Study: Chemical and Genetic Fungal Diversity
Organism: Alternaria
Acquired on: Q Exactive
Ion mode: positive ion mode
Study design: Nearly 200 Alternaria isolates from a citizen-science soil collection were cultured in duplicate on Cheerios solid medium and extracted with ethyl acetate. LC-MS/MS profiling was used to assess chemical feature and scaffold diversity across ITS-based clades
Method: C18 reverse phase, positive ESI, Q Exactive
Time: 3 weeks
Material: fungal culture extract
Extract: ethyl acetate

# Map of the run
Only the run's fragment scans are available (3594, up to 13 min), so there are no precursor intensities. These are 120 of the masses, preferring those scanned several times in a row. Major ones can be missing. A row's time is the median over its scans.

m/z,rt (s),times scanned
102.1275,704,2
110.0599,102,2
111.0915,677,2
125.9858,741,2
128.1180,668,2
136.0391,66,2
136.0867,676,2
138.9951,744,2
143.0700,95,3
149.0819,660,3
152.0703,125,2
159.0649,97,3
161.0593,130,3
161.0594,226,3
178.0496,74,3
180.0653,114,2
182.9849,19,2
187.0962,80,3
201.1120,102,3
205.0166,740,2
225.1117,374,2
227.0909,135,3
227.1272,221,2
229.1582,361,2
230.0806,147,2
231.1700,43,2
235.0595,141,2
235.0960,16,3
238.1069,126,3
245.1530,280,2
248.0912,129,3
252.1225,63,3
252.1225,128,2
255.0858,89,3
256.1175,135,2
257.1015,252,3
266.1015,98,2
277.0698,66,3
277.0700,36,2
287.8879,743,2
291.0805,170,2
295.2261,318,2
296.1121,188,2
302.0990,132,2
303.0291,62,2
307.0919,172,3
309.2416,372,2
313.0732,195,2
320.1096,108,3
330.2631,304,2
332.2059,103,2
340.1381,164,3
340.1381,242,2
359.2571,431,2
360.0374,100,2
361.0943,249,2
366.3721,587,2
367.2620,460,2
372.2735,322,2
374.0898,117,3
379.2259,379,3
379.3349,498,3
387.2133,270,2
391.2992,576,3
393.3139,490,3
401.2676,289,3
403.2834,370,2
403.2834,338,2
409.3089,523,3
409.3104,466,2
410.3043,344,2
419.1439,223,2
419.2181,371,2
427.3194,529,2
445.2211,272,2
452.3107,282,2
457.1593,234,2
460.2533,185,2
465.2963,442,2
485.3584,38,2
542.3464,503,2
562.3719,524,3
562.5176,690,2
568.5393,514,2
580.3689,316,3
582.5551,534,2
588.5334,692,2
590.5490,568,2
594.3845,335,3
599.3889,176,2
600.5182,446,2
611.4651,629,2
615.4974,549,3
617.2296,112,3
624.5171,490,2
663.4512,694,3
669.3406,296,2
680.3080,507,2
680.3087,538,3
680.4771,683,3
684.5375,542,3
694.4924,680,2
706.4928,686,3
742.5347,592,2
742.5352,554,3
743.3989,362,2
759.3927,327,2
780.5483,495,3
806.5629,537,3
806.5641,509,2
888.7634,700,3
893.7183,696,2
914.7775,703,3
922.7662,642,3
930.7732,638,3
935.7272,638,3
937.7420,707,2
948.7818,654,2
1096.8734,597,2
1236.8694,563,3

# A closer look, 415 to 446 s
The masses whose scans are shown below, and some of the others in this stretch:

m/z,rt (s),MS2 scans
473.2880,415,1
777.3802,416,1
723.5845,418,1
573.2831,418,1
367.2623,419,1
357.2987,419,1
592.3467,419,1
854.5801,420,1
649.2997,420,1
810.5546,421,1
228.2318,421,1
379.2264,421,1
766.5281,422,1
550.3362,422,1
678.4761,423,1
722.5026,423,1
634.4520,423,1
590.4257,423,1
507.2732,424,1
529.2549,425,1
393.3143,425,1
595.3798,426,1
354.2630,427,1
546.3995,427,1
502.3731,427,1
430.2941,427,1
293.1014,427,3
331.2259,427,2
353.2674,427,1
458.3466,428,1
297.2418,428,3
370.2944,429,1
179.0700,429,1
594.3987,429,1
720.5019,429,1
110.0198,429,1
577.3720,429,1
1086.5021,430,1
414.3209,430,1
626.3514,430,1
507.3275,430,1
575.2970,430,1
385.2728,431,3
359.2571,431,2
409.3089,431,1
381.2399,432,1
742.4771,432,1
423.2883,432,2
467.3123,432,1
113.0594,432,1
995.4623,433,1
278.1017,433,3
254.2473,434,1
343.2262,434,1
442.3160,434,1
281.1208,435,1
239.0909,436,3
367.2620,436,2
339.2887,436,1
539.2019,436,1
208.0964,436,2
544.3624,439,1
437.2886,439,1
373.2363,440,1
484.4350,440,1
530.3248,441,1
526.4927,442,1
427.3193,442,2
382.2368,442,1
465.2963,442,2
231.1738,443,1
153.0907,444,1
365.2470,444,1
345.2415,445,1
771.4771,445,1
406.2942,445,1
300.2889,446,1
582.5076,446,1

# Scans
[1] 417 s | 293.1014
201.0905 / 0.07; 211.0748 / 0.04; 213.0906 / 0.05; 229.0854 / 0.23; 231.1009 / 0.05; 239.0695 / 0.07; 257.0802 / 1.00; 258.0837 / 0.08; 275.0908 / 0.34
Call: C15H16O6, seen as [M+H]+. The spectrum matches Altenuene, COc1cc(O)c2c(c1)C1=CC(O)C(O)CC1(C)OC2=O (MSI level 2). Belongs to Organoheterocyclic compounds > Benzopyrans.
Assigned peaks: m/z 275.0908 C15H15O5+; m/z 257.0802 C15H13O4+; m/z 239.0695 C15H11O3+; m/z 231.1009 C14H15O3+; m/z 229.0854 C14H13O3+; m/z 213.0906 C14H13O2+; m/z 211.0748 C14H11O2+; m/z 201.0905 C13H13O2+

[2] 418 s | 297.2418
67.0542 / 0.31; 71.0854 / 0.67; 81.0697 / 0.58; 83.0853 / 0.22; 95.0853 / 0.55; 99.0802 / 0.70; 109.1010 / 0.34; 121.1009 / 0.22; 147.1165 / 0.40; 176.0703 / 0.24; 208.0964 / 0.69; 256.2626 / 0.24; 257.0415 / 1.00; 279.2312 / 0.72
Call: The ion is C18H33O3+. Confidence 1.00.
Assigned peaks: m/z 279.2312 C18H31O2+; m/z 147.1165 C11H15+; m/z 121.1009 C9H13+; m/z 109.1010 C8H13+; m/z 99.0802 C6H11O+; m/z 95.0853 C7H11+; m/z 83.0853 C6H11+; m/z 81.0697 C6H9+; m/z 71.0854 C5H11+; m/z 67.0542 C5H7+

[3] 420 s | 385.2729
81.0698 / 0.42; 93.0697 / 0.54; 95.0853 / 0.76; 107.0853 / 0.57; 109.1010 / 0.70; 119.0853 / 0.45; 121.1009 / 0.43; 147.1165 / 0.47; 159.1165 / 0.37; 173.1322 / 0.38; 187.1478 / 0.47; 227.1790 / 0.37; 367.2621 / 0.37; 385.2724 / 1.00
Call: The ion is C25H37O3+. Confidence 1.00. Class: Prenol lipids.
Assigned peaks: m/z 385.2724 precursor; m/z 367.2621 C25H35O2+; m/z 227.1790 C17H23+; m/z 187.1478 C14H19+; m/z 173.1322 C13H17+; m/z 159.1165 C12H15+; m/z 147.1165 C11H15+; m/z 121.1009 C9H13+; m/z 119.0853 C9H11+; m/z 109.1010 C8H13+; m/z 107.0853 C8H11+; m/z 95.0853 C7H11+; m/z 93.0697 C7H9+; m/z 81.0698 C6H9+

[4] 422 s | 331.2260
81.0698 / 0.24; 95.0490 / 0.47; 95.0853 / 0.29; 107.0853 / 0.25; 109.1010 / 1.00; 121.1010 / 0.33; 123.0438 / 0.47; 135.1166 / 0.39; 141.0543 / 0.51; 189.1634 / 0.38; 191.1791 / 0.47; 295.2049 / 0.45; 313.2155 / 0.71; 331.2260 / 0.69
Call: The ion is C21H31O3+. Confidence 1.00. Class: Prenol lipids.
Assigned peaks: m/z 331.2260 precursor; m/z 313.2155 C21H29O2+; m/z 295.2049 C21H27O+; m/z 191.1791 C14H23+; m/z 189.1634 C14H21+; m/z 141.0543 C7H9O3+; m/z 135.1166 C10H15+; m/z 123.0438 C7H7O2+; m/z 121.1010 C9H13+; m/z 109.1010 C8H13+; m/z 107.0853 C8H11+; m/z 95.0853 C7H11+; m/z 95.0490 C6H7O+; m/z 81.0698 C6H9+

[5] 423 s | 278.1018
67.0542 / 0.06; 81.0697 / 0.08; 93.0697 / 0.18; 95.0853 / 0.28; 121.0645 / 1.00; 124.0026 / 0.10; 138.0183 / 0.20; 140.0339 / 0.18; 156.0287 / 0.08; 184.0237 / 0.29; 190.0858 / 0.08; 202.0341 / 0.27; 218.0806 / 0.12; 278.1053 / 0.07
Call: Likely MCA17-1, CC=CC=CC=CC(O)=C1C(=O)NC(CC(=O)O)C1=O (C14H15NO5, [M+H]+). Confidence 0.73.
Assigned peaks: m/z 218.0806 C12H12NO3+ from *C1NC(=O)C(=C(O)C=CC=CC=CC)C1=O; m/z 190.0858 C11H12NO2+; m/z 184.0237 C7H6NO5+ from *C(O)=C1C(=O)NC(CC(=O)O)C1=O; m/z 156.0287 C6H6NO4+; m/z 140.0339 C6H6NO3+; m/z 138.0183 C6H4NO3+; m/z 121.0645 C8H9O+; m/z 95.0853 C7H11+ from *C=CC=CC=CC; m/z 93.0697 C7H9+ from *C=CC=CC=CC; m/z 81.0697 C6H9+; m/z 67.0542 C5H7+ from *C=CC=CC
Possible structures for C14H15NO5 [M+H]+ (probability): MCA17-1, CC=CC=CC=CC(O)=C1C(=O)NC(CC(=O)O)C1=O, p=73%; none of these, p=27%

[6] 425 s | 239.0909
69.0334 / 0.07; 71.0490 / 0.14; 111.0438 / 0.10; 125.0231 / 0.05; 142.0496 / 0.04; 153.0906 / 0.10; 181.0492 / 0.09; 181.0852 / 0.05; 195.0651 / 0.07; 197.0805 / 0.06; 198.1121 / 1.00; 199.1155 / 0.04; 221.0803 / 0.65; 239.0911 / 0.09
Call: Likely formula C12H14O5 ([M+H]+, ion C12H15O5+). Some main peaks are unassigned, so the spectrum may be mixed.

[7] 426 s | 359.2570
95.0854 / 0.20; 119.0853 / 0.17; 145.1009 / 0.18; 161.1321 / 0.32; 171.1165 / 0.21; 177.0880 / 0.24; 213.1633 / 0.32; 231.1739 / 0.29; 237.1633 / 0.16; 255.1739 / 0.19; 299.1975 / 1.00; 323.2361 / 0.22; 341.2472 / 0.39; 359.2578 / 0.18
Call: Likely formula C23H34O3 ([M+H]+, ion C23H35O3+). Confidence 0.84.
Assigned peaks: m/z 359.2578 precursor; m/z 341.2472 C23H33O2+; m/z 323.2361 C23H31O+; m/z 255.1739 C18H23O+; m/z 231.1739 C16H23O+; m/z 213.1633 C16H21+; m/z 171.1165 C13H15+; m/z 161.1321 C12H17+; m/z 145.1009 C11H13+; m/z 119.0853 C9H11+; m/z 95.0854 C7H11+
Possible structures for C23H34O3 [M+H]+ (probability): CC=C(C)C1C(C=CC=C(C)C(C)=O)C2CCC(C)(O)CC2C2OC21C, p=22%; CCC1=CC2C3C(C)(C)C3(C)C(C)C(C)C2(O)C2C=C(C)C(=O)C2(O)C1, p=6%; none of these, p=72%

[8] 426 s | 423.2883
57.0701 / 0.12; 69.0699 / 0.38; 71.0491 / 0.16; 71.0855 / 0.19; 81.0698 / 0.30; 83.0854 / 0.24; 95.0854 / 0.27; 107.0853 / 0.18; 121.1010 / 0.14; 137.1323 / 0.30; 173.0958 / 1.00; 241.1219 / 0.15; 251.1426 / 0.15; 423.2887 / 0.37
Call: The ion is C28H39O3+. Confidence 1.00.
Assigned peaks: m/z 423.2887 precursor; m/z 251.1426 C18H19O+; m/z 241.1219 C16H17O2+; m/z 173.0958 C12H13O+; m/z 137.1323 C10H17+; m/z 121.1010 C9H13+; m/z 107.0853 C8H11+; m/z 95.0854 C7H11+; m/z 83.0854 C6H11+; m/z 81.0698 C6H9+; m/z 71.0855 C5H11+; m/z 71.0491 C4H7O+; m/z 69.0699 C5H9+; m/z 57.0701 C4H9+

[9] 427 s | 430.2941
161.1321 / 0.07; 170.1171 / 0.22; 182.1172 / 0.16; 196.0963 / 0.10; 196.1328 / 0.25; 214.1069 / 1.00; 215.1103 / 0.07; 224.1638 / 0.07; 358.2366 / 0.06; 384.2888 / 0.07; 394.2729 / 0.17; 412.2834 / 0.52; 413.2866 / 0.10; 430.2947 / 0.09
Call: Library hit: CCC(C)c1c(O)c(C(=O)C2C3C(C)CC(C)CC3C=CC2C2(C)OC2C)c(O)n1C; C26H39NO4; [M+H]+.
Assigned peaks: m/z 430.2947 precursor; m/z 412.2834 C26H38NO3+; m/z 394.2729 C26H36NO2+; m/z 384.2888 C25H38NO2+; m/z 358.2366 C22H32NO3+ from *C1C=CC2CC(C)CC(C)C2C1C(=O)c1c(O)c(C(C)CC)n(C)c1O; m/z 224.1638 C13H22NO2+; m/z 214.1069 C10H16NO4+; m/z 196.1328 C11H18NO2+; m/z 196.0963 C10H14NO3+ from *C(=O)c1c(O)c(C(C)CC)n(C)c1O; m/z 182.1172 C10H16NO2+; m/z 170.1171 C9H16NO2+ from *c1c(O)c(C(C)CC)n(C)c1O; m/z 161.1321 C12H17+

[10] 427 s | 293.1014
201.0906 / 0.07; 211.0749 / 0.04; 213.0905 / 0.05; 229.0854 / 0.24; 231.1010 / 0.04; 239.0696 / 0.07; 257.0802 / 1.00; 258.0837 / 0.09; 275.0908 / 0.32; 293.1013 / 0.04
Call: Neutral formula C15H16O6 ([M+H]+); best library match Altenuene, SMILES C12(C)CC(O)C(O)C=C1c1cc(OC)cc(O)c1C(=O)O2. Belongs to Organoheterocyclic compounds / Benzopyrans.
Assigned peaks: m/z 293.1013 precursor; m/z 275.0908 C15H15O5+; m/z 257.0802 C15H13O4+; m/z 239.0696 C15H11O3+; m/z 231.1010 C14H15O3+; m/z 229.0854 C14H13O3+; m/z 213.0905 C14H13O2+; m/z 211.0749 C14H11O2+; m/z 201.0906 C13H13O2+

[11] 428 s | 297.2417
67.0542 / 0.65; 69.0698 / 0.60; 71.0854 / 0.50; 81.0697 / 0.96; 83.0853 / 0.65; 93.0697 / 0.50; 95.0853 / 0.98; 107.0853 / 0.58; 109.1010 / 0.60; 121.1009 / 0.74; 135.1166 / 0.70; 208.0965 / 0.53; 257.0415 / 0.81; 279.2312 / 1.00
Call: The ion is C18H33O3+. Confidence 1.00.
Assigned peaks: m/z 279.2312 C18H31O2+; m/z 135.1166 C10H15+; m/z 121.1009 C9H13+; m/z 109.1010 C8H13+; m/z 107.0853 C8H11+; m/z 95.0853 C7H11+; m/z 93.0697 C7H9+; m/z 83.0853 C6H11+; m/z 81.0697 C6H9+; m/z 71.0854 C5H11+; m/z 69.0698 C5H9+; m/z 67.0542 C5H7+

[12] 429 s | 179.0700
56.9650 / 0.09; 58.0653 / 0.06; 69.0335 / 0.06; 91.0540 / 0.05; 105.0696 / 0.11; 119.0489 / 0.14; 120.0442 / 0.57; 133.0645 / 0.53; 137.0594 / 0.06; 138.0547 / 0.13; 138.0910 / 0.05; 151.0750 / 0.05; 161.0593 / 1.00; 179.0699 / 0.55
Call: Likely formula C10H10O3 ([M+H]+, ion C10H11O3+). Confidence 0.86.
Assigned peaks: m/z 179.0699 precursor; m/z 161.0593 C10H9O2+; m/z 151.0750 C9H11O2+; m/z 137.0594 C8H9O2+; m/z 133.0645 C9H9O+; m/z 119.0489 C8H7O+; m/z 105.0696 C8H9+; m/z 91.0540 C7H7+; m/z 69.0335 C4H5O+

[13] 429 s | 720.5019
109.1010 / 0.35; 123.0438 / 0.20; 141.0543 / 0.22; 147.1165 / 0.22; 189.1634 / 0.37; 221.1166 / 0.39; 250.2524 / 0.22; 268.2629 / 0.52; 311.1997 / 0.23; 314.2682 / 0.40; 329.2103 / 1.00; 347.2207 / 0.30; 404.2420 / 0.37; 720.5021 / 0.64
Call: Ranked ion formulas (unconfirmed): C41H70NO9+ 0.75. Top candidate: [M+H]+ of C41H69NO9. Under C41H70NO9+: assigned product ions: 404.2420 C23H34NO5+, 347.2207 C21H31O4+, 329.2103 C21H29O3+, 314.2682 C18H36NO3+, 311.1997 C21H27O2+, 268.2629 C17H34NO+, 250.2524 C17H32N+, 221.1166 C13H17O3+, 189.1634 C14H21+, 147.1165 C11H15+, 141.0543 C7H9O3+, 123.0438 C7H7O2+, 109.1010 C8H13+.

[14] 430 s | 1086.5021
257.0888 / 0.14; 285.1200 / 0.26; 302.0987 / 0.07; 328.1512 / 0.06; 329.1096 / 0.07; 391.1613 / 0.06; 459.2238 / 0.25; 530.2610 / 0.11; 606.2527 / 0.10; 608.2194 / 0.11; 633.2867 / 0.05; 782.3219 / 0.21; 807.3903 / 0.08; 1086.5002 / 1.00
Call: No annotation.

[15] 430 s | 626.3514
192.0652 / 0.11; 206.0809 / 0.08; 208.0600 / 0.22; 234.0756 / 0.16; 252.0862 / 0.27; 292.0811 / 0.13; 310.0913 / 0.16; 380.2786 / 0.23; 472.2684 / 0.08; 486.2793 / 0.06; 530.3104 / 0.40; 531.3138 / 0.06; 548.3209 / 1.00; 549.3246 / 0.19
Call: Ranked ion formulas (unconfirmed): C32H52NO11+ 0.75. Top candidate: [M+NH4]+ of C32H48O11. Under C32H52NO11+: fragments: 548.3209 C30H46NO8+, 530.3104 C30H44NO7+, 380.2786 C22H38NO4+, 310.0913 C14H16NO7+, 292.0811 C14H14NO6+, 252.0862 C12H14NO5+, 234.0756 C12H12NO4+, 208.0600 C10H10NO4+, 206.0809 C11H12NO3+, 192.0652 C10H10NO3+.

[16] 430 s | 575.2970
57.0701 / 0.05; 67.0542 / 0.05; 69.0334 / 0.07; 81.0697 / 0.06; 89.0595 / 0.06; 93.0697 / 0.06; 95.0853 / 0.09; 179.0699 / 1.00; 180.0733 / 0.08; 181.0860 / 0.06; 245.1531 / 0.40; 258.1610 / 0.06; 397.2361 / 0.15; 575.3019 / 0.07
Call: By mass alone: 95.0853 C7H11+, 93.0697 C7H9+, 89.0595 C4H9O2+, 81.0697 C6H9+, 69.0334 C4H5O+, 67.0542 C5H7+. Ranked ion formulas (unconfirmed): C33H44NaO7+ 0.13; C35H43O7+ 0.09.

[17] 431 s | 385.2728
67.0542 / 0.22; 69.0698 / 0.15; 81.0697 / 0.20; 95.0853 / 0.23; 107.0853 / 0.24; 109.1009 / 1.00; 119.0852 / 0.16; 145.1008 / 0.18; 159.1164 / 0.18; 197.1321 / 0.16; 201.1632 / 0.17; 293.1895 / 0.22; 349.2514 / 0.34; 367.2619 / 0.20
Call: The ion is C25H37O3+. Confidence 1.00. Class: Prenol lipids.
Assigned peaks: m/z 367.2619 C25H35O2+; m/z 349.2514 C25H33O+; m/z 201.1632 C15H21+; m/z 197.1321 C15H17+; m/z 159.1164 C12H15+; m/z 145.1008 C11H13+; m/z 119.0852 C9H11+; m/z 109.1009 C8H13+; m/z 107.0853 C8H11+; m/z 95.0853 C7H11+; m/z 81.0697 C6H9+; m/z 69.0698 C5H9+; m/z 67.0542 C5H7+

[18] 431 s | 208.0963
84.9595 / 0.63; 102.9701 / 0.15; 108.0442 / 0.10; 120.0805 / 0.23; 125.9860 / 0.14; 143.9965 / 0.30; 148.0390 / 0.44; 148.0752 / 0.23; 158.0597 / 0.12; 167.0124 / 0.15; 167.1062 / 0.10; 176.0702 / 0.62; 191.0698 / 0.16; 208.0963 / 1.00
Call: Tentative composition C11H14NO3+. Confidence 0.77.
Assigned peaks: m/z 208.0963 precursor; m/z 191.0698 C11H11O3+; m/z 176.0702 C10H10NO2+; m/z 158.0597 C10H8NO+; m/z 148.0752 C9H10NO+; m/z 148.0390 C8H6NO2+; m/z 120.0805 C8H10N+; m/z 108.0442 C6H6NO+

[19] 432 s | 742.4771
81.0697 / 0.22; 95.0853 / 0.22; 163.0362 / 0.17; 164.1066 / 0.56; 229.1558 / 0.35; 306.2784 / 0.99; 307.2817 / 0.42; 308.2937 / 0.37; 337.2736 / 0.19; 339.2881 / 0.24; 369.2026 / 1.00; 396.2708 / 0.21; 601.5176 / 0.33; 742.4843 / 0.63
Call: By mass alone: 164.1066 C10H14NO+, 95.0853 C7H11+, 81.0697 C6H9+.

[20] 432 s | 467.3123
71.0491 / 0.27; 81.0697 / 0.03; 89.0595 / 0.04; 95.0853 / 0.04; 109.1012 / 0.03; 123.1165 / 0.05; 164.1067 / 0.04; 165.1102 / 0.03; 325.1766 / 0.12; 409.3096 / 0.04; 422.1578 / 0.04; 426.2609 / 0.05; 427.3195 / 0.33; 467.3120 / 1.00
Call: Likely formula C28H44O4 ([M+Na]+, ion C28H44NaO4+). Confidence 0.92.
Assigned peaks: m/z 467.3120 precursor; m/z 427.3195 C28H43O3+; m/z 409.3096 C28H41O2+; m/z 325.1766 C19H26NaO3+; m/z 123.1165 C9H15+; m/z 109.1012 C8H13+; m/z 95.0853 C7H11+; m/z 81.0697 C6H9+; m/z 71.0491 C4H7O+

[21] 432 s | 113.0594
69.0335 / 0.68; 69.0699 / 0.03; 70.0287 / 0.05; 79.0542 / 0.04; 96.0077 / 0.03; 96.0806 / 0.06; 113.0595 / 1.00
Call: [M+H-H2O]+ of C6H10O3; best candidate, uncertain: (Hydroxyethyl)methacrylate, C=C(C)C(=O)OCCO. Confidence 0.67.
Assigned peaks: m/z 113.0595 precursor; m/z 69.0699 C5H9+; m/z 69.0335 C4H5O+
Possible structures for C6H10O3 [M+H-H2O]+ (probability): (Hydroxyethyl)methacrylate, C=C(C)C(=O)OCCO, p=67%; none of these, p=33%

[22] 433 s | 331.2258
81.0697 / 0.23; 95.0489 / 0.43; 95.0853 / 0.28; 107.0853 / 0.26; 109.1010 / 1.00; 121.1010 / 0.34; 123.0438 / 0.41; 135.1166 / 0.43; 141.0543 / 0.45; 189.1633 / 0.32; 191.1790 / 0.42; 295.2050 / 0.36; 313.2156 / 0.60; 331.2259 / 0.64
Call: Likely formula C21H30O3 ([M+H]+, ion C21H31O3+). Confidence 0.89. Class: Prenol lipids.
Assigned peaks: m/z 331.2259 precursor; m/z 313.2156 C21H29O2+; m/z 295.2050 C21H27O+; m/z 191.1790 C14H23+; m/z 189.1633 C14H21+; m/z 141.0543 C7H9O3+; m/z 135.1166 C10H15+; m/z 123.0438 C7H7O2+; m/z 121.1010 C9H13+; m/z 109.1010 C8H13+; m/z 107.0853 C8H11+; m/z 95.0853 C7H11+; m/z 95.0489 C6H7O+; m/z 81.0697 C6H9+

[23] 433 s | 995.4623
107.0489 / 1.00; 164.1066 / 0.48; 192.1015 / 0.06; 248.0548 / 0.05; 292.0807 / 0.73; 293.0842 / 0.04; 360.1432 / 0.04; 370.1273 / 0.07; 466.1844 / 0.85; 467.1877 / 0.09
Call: By mass alone: 164.1066 C10H14NO+, 107.0489 C7H7O+.

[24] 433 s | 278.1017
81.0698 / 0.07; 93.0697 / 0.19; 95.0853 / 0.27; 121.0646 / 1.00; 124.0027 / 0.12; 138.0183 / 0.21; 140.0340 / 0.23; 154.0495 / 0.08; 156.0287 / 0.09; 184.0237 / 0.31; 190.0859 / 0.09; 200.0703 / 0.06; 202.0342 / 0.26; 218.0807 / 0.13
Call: Likely MCA17-1, CC=CC=CC=CC(O)=C1C(=O)NC(CC(=O)O)C1=O (C14H15NO5, [M+H]+). Confidence 0.73.
Assigned peaks: m/z 218.0807 C12H12NO3+ from *C1NC(=O)C(=C(O)C=CC=CC=CC)C1=O; m/z 200.0703 C12H10NO2+; m/z 190.0859 C11H12NO2+; m/z 184.0237 C7H6NO5+ from *C(O)=C1C(=O)NC(CC(=O)O)C1=O; m/z 156.0287 C6H6NO4+; m/z 154.0495 C7H8NO3+; m/z 140.0340 C6H6NO3+; m/z 138.0183 C6H4NO3+; m/z 121.0646 C8H9O+; m/z 95.0853 C7H11+ from *C=CC=CC=CC; m/z 93.0697 C7H9+ from *C=CC=CC=CC; m/z 81.0698 C6H9+
Possible structures for C14H15NO5 [M+H]+ (probability): MCA17-1, CC=CC=CC=CC(O)=C1C(=O)NC(CC(=O)O)C1=O, p=73%; none of these, p=27%

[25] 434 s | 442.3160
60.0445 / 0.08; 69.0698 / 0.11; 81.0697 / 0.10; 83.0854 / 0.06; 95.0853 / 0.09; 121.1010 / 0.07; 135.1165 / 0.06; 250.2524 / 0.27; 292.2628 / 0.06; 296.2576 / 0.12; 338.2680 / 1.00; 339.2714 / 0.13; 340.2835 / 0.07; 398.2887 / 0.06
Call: Tentative composition C24H44NO6+. Confidence 0.58.
Assigned peaks: m/z 398.2887 C22H40NO5+; m/z 340.2835 C20H38NO3+; m/z 338.2680 C20H36NO3+; m/z 296.2576 C18H34NO2+; m/z 292.2628 C19H34NO+; m/z 250.2524 C17H32N+; m/z 135.1165 C10H15+; m/z 121.1010 C9H13+; m/z 95.0853 C7H11+; m/z 83.0854 C6H11+; m/z 81.0697 C6H9+; m/z 69.0698 C5H9+; m/z 60.0445 C2H6NO+

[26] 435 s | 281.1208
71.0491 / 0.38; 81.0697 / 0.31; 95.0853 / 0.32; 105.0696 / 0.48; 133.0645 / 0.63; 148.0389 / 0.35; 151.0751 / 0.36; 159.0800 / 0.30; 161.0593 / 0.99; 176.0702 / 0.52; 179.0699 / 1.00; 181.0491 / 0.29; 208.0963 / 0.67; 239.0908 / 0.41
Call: By mass alone: 151.0751 C9H11O2+, 105.0696 C8H9+, 95.0853 C7H11+, 81.0697 C6H9+, 71.0491 C4H7O+.

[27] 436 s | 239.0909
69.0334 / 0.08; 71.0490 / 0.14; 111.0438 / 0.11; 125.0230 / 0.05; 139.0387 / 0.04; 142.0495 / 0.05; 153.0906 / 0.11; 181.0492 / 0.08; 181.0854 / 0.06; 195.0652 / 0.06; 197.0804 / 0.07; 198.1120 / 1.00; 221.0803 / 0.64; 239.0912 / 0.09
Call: Likely formula C12H14O5 ([M+H]+, ion C12H15O5+). Some main peaks are unassigned, so the spectrum may be mixed.

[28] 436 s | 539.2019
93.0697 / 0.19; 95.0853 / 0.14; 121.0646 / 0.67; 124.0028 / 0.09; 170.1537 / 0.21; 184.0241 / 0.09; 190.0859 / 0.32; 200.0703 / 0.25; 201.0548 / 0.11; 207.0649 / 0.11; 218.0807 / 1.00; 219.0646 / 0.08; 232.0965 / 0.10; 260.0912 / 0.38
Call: By mass alone: 170.1537 C10H20NO+, 121.0646 C8H9O+, 95.0853 C7H11+, 93.0697 C7H9+. Ranked ion formulas (unconfirmed): C28H31N2O9+ 0.10.

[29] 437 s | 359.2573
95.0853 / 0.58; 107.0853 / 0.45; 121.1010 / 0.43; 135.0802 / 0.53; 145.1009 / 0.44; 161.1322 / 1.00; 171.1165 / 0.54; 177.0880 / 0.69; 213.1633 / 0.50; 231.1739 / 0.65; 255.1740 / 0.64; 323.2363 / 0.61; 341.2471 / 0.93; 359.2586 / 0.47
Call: The ion is C23H35O3+. Confidence 0.99.
Assigned peaks: m/z 359.2586 precursor; m/z 341.2471 C23H33O2+; m/z 323.2363 C23H31O+; m/z 255.1740 C18H23O+; m/z 231.1739 C16H23O+; m/z 213.1633 C16H21+; m/z 171.1165 C13H15+; m/z 161.1322 C12H17+; m/z 145.1009 C11H13+; m/z 135.0802 C9H11O+; m/z 121.1010 C9H13+; m/z 107.0853 C8H11+; m/z 95.0853 C7H11+
Possible structures for C23H34O3 [M+H]+ (probability): CC=C(C)C1C(C=CC=C(C)C(C)=O)C2CCC(C)(O)CC2C2OC21C, p=7%; CCC1=CC2C3C(C)(C)C3(C)C(C)C(C)C2(O)C2C=C(C)C(=O)C2(O)C1, p=5%; none of these, p=88%

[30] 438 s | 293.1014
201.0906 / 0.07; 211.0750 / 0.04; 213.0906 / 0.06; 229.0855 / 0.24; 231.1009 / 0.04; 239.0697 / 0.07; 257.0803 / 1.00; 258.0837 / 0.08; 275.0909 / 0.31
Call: [M+H]+ of Altenuene (C15H16O6); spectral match. COc1cc(O)c2c(c1)C1=CC(O)C(O)CC1(C)OC2=O. Belongs to Organoheterocyclic compounds / Benzopyrans.
Assigned peaks: m/z 275.0909 C15H15O5+; m/z 257.0803 C15H13O4+; m/z 239.0697 C15H11O3+; m/z 231.1009 C14H15O3+; m/z 229.0855 C14H13O3+; m/z 213.0906 C14H13O2+; m/z 211.0750 C14H11O2+; m/z 201.0906 C13H13O2+

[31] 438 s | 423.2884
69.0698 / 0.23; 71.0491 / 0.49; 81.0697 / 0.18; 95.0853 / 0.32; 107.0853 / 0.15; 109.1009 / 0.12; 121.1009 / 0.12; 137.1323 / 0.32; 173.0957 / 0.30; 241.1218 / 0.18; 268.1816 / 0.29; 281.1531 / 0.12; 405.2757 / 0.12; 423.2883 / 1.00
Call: The ion is C28H39O3+. Confidence 0.99.
Assigned peaks: m/z 423.2883 precursor; m/z 281.1531 C19H21O2+; m/z 268.1816 C19H24O+•; m/z 241.1218 C16H17O2+; m/z 173.0957 C12H13O+; m/z 137.1323 C10H17+; m/z 121.1009 C9H13+; m/z 109.1009 C8H13+; m/z 107.0853 C8H11+; m/z 95.0853 C7H11+; m/z 81.0697 C6H9+; m/z 71.0491 C4H7O+; m/z 69.0698 C5H9+

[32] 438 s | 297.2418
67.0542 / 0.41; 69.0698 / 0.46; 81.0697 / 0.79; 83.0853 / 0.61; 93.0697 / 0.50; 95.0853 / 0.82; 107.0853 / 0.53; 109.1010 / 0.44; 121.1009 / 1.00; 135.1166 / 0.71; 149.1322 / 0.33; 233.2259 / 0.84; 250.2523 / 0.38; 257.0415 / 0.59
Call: The ion is C18H33O3+. Confidence 1.00.
Assigned peaks: m/z 233.2259 C17H29+; m/z 149.1322 C11H17+; m/z 135.1166 C10H15+; m/z 121.1009 C9H13+; m/z 109.1010 C8H13+; m/z 107.0853 C8H11+; m/z 95.0853 C7H11+; m/z 93.0697 C7H9+; m/z 83.0853 C6H11+; m/z 81.0697 C6H9+; m/z 69.0698 C5H9+; m/z 67.0542 C5H7+

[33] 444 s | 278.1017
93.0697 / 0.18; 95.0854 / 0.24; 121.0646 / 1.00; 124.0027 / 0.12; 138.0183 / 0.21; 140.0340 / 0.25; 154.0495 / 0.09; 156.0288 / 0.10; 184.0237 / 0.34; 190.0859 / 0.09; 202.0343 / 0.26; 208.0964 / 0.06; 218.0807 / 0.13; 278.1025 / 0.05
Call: Likely MCA17-1, CC=CC=CC=CC(O)=C1C(=O)NC(CC(=O)O)C1=O (C14H15NO5, [M+H]+). Confidence 0.73.
Assigned peaks: m/z 278.1025 precursor; m/z 218.0807 C12H12NO3+ from *C1NC(=O)C(=C(O)C=CC=CC=CC)C1=O; m/z 208.0964 C11H14NO3+; m/z 190.0859 C11H12NO2+; m/z 184.0237 C7H6NO5+ from *C(O)=C1C(=O)NC(CC(=O)O)C1=O; m/z 156.0288 C6H6NO4+; m/z 154.0495 C7H8NO3+; m/z 140.0340 C6H6NO3+; m/z 138.0183 C6H4NO3+; m/z 121.0646 C8H9O+; m/z 95.0854 C7H11+ from *C=CC=CC=CC; m/z 93.0697 C7H9+ from *C=CC=CC=CC
Possible structures for C14H15NO5 [M+H]+ (probability): MCA17-1, CC=CC=CC=CC(O)=C1C(=O)NC(CC(=O)O)C1=O, p=73%; none of these, p=27%

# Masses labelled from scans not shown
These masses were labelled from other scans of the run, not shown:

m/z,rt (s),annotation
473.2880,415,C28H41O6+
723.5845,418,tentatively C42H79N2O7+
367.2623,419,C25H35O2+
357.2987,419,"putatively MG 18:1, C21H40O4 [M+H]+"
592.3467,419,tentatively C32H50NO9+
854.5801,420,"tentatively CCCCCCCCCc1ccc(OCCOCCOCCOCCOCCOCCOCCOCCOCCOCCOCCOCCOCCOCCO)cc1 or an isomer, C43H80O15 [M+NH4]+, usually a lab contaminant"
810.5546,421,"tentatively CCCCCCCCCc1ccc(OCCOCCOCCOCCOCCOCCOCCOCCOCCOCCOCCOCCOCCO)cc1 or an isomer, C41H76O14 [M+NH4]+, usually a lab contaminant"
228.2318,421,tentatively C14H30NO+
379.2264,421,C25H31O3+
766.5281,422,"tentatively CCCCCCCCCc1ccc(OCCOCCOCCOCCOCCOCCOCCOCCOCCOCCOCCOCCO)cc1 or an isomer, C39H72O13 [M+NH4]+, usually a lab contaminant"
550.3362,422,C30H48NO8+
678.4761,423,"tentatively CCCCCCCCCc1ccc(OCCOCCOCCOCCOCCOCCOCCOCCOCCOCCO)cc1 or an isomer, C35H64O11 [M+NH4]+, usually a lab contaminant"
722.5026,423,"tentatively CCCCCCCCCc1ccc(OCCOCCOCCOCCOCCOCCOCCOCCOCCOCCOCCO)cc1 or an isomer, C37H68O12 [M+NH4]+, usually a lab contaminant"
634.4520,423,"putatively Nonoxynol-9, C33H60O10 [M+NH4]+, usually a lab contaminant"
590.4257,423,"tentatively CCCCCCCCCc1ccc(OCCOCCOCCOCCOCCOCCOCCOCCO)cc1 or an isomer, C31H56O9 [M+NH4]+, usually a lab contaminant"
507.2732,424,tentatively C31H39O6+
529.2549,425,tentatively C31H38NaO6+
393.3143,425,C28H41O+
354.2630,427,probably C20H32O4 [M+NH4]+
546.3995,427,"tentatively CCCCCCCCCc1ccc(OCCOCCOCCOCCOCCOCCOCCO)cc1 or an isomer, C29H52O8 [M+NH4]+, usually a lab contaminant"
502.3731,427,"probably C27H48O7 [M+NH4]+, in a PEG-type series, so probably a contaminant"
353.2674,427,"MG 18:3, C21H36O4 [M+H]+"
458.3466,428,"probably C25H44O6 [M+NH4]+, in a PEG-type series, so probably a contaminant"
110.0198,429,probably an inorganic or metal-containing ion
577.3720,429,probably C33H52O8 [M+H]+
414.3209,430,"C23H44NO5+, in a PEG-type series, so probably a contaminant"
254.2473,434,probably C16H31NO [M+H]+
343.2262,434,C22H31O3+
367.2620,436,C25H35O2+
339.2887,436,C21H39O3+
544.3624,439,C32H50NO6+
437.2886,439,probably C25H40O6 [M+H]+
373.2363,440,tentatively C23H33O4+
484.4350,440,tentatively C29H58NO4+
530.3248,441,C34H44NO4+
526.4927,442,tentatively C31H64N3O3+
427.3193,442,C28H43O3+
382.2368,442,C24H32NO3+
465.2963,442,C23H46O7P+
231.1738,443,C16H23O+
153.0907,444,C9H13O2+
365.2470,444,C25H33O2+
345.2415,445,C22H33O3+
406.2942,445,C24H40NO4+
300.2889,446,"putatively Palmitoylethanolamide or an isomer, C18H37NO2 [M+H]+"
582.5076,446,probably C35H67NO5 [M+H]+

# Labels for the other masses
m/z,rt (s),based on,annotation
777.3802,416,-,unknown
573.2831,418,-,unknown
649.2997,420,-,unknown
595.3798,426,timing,"probably [M+Na]+ of the molecule that gives 590.4257 (tentatively CCCCCCCCCc1ccc(OCCOCCOCCOCCOCCOCCOCCOCCO)cc1 or an isomer), usually a lab contaminant"
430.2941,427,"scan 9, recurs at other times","putatively CCC(C)c1c(O)c(C(=O)C2C3C(C)CC(C)CC3C=CC2C2(C)OC2C)c(O)n1C, C26H39NO4 [M+H]+ (perhaps background, or a peak's tail)"
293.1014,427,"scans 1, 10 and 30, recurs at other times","putatively Altenuene, C15H16O6 [M+H]+ (perhaps background, or a peak's tail)"
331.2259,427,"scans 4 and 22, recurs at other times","probably C21H30O3 [M+H]+ (perhaps background, or a peak's tail)"
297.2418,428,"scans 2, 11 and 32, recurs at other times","C18H33O3+ (perhaps background, or a peak's tail)"
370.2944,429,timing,probably [M+NH4]+ of the molecule that gives 353.2674 (MG 18:3)
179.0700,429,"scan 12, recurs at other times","probably C10H10O3 [M+H]+ (perhaps background, or a peak's tail)"
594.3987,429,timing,probably [M+NH4]+ of the molecule that gives 577.3720 (C33H52O8)
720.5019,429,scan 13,unknown
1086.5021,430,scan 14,unknown
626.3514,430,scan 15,unknown
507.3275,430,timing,"probably [M+Na]+ of the molecule that gives 502.3731 (C27H48O7), in a PEG-type series, so probably a contaminant"
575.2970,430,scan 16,unknown
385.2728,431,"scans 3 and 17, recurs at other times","C25H37O3+ (perhaps background, or a peak's tail)"
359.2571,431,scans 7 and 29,probably C23H34O3 [M+H]+
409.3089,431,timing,probably [M+H-2H2O]+ of the molecule that gives 467.3123 (C28H44O4)
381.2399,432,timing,probably [M+Na]+ of the molecule that gives 359.2571 (C23H34O3)
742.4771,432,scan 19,unknown
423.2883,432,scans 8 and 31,C28H39O3+
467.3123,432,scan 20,probably C28H44O4 [M+Na]+
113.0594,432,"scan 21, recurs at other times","tentatively (Hydroxyethyl)methacrylate, C6H10O3 [M+H-H2O]+, usually a lab contaminant (perhaps background, or a peak's tail)"
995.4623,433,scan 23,unknown
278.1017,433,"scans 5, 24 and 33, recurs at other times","likely MCA17-1, C14H15NO5 [M+H]+ (perhaps background, or a peak's tail)"
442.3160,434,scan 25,tentatively C24H44NO6+
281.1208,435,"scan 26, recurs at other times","unknown (perhaps background, or a peak's tail)"
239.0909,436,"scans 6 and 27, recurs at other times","probably C12H14O5 [M+H]+ (the spectrum may be mixed) (perhaps background, or a peak's tail)"
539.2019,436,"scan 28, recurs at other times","unknown (perhaps background, or a peak's tail)"
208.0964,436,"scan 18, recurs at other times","tentatively C11H14NO3+ (perhaps background, or a peak's tail)"
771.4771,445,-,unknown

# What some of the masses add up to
- At 423 s, 2 masses probably come from one molecule, tentatively CCCCCCCCCc1ccc(OCCOCCOCCOCCOCCOCCOCCOCCO)cc1 or an isomer (C31H56O9), usually a lab contaminant: 590.4257 [M+NH4]+ and 595.3798 [M+Na]+.
- At 427 s, 2 masses probably come from one molecule, C27H48O7, in a PEG-type series, so probably a contaminant: 502.3731 [M+NH4]+ and 507.3275 [M+Na]+.
- At 427 s, 2 masses probably come from one molecule, MG 18:3 (C21H36O4): 353.2674 [M+H]+ and 370.2944 [M+NH4]+.
- At 429 s, 2 masses probably come from one molecule, C33H52O8: 577.3720 [M+H]+ and 594.3987 [M+NH4]+.
- At 431 s, 2 masses probably come from one molecule, C23H34O3: 359.2571 [M+H]+ and 381.2399 [M+Na]+.
- At 432 s, 2 masses probably come from one molecule, C28H44O4: 467.3123 [M+Na]+ and 409.3089 [M+H-2H2O]+.